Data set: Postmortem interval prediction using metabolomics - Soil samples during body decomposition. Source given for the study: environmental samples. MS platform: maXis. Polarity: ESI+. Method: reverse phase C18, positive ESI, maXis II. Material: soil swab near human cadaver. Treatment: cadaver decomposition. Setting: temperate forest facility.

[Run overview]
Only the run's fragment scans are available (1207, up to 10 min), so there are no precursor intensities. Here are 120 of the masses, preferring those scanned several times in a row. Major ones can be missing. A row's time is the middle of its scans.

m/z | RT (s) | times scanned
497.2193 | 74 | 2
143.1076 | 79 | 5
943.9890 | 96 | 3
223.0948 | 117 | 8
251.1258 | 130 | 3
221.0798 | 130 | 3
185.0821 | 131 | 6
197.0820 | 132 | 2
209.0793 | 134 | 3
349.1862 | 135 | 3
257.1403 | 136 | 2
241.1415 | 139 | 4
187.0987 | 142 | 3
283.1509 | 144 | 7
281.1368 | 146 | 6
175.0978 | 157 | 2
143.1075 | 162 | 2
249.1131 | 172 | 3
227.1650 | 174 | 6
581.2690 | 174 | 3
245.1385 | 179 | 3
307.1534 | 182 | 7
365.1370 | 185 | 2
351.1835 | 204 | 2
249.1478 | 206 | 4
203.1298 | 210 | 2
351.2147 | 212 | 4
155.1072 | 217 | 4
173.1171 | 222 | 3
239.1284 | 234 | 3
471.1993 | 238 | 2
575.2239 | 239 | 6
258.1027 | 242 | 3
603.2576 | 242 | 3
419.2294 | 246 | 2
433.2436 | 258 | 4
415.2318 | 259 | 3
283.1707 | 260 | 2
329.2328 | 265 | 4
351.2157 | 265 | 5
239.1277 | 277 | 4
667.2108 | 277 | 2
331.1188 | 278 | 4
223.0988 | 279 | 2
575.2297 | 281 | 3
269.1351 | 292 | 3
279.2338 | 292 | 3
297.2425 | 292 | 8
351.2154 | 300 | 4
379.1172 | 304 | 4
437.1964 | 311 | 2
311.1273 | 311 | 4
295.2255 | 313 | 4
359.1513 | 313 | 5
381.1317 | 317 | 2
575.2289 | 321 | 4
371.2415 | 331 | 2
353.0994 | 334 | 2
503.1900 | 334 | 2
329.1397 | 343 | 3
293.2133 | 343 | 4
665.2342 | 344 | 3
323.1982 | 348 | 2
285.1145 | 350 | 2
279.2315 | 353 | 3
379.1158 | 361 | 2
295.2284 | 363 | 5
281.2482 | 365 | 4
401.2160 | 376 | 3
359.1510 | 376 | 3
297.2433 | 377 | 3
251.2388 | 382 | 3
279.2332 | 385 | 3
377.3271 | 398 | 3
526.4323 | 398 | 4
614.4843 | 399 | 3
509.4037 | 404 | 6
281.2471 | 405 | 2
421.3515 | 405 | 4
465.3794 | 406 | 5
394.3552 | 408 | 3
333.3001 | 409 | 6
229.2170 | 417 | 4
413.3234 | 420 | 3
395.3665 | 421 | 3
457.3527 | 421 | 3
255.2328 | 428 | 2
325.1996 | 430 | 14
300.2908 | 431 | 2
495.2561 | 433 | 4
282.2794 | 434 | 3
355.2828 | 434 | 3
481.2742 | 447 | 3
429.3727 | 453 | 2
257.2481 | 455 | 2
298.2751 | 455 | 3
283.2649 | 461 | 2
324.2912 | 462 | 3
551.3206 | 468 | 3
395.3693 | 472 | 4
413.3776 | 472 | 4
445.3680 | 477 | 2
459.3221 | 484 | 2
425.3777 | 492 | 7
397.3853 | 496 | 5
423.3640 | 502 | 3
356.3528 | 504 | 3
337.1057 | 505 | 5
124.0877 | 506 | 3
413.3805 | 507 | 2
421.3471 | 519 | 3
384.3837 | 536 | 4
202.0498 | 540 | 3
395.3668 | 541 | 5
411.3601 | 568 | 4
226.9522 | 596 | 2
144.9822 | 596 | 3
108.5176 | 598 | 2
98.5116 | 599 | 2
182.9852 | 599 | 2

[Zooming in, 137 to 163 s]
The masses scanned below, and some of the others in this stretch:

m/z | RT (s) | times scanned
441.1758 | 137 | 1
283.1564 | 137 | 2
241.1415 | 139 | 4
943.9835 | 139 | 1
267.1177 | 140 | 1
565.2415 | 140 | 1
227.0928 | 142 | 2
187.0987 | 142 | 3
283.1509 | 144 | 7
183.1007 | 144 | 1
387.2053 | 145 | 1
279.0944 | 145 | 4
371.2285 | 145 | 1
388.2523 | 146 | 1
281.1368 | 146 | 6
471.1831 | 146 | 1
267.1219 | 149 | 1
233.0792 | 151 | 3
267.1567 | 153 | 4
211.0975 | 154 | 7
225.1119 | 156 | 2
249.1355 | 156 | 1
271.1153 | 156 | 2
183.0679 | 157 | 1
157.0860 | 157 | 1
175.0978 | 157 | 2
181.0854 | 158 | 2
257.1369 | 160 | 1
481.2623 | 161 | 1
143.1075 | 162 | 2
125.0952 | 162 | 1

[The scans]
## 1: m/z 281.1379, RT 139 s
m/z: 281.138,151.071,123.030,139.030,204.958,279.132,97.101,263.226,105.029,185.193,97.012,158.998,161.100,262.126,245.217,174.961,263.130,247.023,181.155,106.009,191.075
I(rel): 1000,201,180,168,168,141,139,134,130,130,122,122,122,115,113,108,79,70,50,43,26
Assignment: Losses from the precursor: H2O to 263.130. Low-mass fragments fit 97.101 C7H13+. No confident formula. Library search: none.

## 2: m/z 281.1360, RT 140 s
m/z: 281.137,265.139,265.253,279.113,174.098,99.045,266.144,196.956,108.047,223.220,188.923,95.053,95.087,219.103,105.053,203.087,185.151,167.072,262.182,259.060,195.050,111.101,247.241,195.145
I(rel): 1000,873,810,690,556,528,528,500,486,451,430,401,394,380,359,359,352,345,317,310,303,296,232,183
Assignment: Low-mass fragments fit 105.053 C4H9O3+, 95.087 C7H11+. No confident formula. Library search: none.

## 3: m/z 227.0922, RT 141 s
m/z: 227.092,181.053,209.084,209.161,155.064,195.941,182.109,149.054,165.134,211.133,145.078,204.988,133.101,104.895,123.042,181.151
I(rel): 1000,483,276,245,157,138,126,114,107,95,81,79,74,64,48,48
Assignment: Best ion formula, uncertain: C11H15O5+. This scan alone may not settle the call.

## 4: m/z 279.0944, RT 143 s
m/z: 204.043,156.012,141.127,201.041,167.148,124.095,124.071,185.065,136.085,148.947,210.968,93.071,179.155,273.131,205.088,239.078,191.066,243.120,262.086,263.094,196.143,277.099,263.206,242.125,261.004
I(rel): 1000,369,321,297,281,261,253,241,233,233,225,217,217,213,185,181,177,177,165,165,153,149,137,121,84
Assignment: Losses from the precursor: HCl to 243.120. Low-mass fragments fit 93.071 C7H9+. No confident formula. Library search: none.

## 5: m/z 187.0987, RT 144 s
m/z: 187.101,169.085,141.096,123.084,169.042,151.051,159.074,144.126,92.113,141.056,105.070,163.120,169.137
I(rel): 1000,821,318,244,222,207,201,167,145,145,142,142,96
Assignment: Losses from the precursor: C2H6O to 141.056, CH2O2 + H2O to 123.084. No confident formula. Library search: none.

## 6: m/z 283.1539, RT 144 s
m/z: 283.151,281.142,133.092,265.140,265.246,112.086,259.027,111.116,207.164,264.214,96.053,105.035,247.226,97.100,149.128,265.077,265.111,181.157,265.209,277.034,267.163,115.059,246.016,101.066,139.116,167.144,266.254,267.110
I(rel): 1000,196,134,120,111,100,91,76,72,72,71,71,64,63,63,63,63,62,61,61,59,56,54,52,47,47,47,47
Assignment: Low-mass fragments fit 111.116 C8H15+, 97.100 C7H13+. No confident formula. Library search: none.

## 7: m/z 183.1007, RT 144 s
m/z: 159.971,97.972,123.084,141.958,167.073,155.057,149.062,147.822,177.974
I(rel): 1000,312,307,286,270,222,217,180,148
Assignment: Best ion formula, uncertain: C10H15O3+. This scan alone may not settle the call. Some main peaks are unassigned, so the spectrum may be mixed.

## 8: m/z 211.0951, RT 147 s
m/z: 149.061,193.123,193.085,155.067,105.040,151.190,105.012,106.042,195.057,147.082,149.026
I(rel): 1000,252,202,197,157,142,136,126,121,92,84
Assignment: Losses from the precursor: H2O to 193.085. Candidate ion formulas, none certain: C11H15O4+, score 0.90; C6H16ClN4O2+, score 0.09. The first would be C11H14O4 as [M+H]+. Assuming C11H15O4+: fragment formulas: 193.085 C11H13O3+, 149.061 C9H9O2+, 147.082 C10H11O+. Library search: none.

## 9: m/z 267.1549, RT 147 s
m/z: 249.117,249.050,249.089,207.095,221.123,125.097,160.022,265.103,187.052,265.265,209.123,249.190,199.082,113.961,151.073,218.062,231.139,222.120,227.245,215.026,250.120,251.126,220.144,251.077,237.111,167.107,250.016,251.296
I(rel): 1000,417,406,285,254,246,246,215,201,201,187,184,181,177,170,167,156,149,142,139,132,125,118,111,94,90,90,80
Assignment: Best ion formula, uncertain: C15H23O4+. This scan alone may not settle the call. Some main peaks are unassigned, so the spectrum may be mixed.

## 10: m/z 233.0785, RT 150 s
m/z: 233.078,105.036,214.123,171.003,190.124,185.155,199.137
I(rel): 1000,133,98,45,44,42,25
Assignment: Best ion formula, uncertain: C11H14NaO4+. This ion alone may not settle the call.

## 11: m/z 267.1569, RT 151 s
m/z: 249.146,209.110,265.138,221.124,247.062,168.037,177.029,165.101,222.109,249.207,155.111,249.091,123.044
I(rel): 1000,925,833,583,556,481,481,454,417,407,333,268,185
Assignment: Best ion formula, uncertain: C15H23O4+. This scan alone may not settle the call.

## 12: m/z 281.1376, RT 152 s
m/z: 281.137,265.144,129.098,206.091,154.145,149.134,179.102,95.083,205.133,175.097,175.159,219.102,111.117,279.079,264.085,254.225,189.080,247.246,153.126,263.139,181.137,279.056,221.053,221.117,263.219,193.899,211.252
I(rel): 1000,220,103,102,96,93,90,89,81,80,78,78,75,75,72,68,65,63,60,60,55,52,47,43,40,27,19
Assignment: Losses from the precursor: C2H4O2 to 221.117. Low-mass fragments fit 149.134 C11H17+, 111.117 C8H15+. No confident formula. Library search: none.

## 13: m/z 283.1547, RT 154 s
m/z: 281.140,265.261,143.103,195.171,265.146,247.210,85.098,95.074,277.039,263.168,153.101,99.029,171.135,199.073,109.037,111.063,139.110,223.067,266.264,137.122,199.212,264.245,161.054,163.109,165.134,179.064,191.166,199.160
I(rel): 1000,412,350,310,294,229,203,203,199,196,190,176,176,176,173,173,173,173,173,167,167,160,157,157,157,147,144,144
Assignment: Losses from the precursor: H2O to 265.146. No confident formula. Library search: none.

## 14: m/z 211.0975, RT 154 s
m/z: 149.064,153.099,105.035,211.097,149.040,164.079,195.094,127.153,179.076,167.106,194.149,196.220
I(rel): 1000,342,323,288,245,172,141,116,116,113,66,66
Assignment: The ion is C11H15O4+. This scan alone may not settle the call. Some main peaks are unassigned, so the spectrum may be mixed.

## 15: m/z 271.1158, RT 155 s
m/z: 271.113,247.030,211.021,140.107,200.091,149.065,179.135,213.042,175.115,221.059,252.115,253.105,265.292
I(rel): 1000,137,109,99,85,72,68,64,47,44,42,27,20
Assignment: The ion is C11H20NaO6+. This ion alone may not settle the call.

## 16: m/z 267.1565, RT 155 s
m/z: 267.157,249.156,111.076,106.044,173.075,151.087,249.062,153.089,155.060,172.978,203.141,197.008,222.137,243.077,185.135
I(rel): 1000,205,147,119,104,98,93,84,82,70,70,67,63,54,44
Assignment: Best ion formula, uncertain: C15H23O4+. This scan alone may not settle the call.

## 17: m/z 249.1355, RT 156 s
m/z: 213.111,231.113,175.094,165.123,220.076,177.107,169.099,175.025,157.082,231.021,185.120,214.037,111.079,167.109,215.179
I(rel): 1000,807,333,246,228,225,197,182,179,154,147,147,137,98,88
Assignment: Best ion formula, uncertain: C11H21O6+. This scan alone may not settle the call.

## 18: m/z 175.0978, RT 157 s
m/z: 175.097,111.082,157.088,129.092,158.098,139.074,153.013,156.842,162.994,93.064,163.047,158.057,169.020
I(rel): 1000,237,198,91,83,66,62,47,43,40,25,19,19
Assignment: The ion is C8H15O4+. This scan alone may not settle the call.

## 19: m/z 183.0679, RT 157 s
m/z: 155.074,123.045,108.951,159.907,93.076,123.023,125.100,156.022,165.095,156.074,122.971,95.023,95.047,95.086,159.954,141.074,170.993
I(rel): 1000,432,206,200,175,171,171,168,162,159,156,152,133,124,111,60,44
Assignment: Losses from the precursor: CO to 155.074. Low-mass fragments fit 95.086 C7H11+. No confident formula. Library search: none.

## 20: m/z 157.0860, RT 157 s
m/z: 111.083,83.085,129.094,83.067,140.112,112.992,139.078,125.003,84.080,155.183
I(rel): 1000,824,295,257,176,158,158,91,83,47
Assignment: Losses from the precursor: C2H2O3 to 83.085. Low-mass fragments fit 84.080 C5H10N+, 83.085 C6H11+. No confident formula. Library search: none.

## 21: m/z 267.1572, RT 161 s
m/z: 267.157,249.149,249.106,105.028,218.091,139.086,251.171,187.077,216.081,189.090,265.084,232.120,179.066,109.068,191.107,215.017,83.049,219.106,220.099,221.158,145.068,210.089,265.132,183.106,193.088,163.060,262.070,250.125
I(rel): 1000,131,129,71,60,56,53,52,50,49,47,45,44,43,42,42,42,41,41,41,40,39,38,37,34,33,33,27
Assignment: Best ion formula, uncertain: C15H23O4+.

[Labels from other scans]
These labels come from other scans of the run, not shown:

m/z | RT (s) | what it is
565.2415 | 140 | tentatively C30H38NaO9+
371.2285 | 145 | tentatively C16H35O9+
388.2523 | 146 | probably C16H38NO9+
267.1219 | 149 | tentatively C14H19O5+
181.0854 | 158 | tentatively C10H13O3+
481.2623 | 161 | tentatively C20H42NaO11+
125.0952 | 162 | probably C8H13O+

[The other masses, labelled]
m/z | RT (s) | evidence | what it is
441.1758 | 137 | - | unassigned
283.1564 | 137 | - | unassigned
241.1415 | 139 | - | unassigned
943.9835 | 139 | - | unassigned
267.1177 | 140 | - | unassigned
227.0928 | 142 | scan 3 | tentatively C11H15O5+
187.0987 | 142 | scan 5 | unassigned
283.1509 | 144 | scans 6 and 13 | unassigned
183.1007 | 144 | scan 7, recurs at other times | tentatively C10H15O3+ (the spectrum may be mixed) (perhaps background, or a peak's tail)
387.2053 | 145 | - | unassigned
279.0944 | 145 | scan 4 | unassigned
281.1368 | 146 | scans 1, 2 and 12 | unassigned
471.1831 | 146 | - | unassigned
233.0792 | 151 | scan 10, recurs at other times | tentatively C11H14NaO4+ (perhaps background, or a peak's tail)
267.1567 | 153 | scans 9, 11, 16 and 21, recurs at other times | tentatively C15H23O4+ (the spectrum may be mixed) (perhaps background, or a peak's tail)
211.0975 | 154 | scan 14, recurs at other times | probably C11H15O4+ (the spectrum may be mixed) (perhaps background, or a peak's tail)
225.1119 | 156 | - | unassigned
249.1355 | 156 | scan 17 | tentatively C11H21O6+
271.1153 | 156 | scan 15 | probably C11H20NaO6+
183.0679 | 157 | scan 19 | unassigned
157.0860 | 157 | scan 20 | unassigned
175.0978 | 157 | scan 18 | probably C8H15O4+
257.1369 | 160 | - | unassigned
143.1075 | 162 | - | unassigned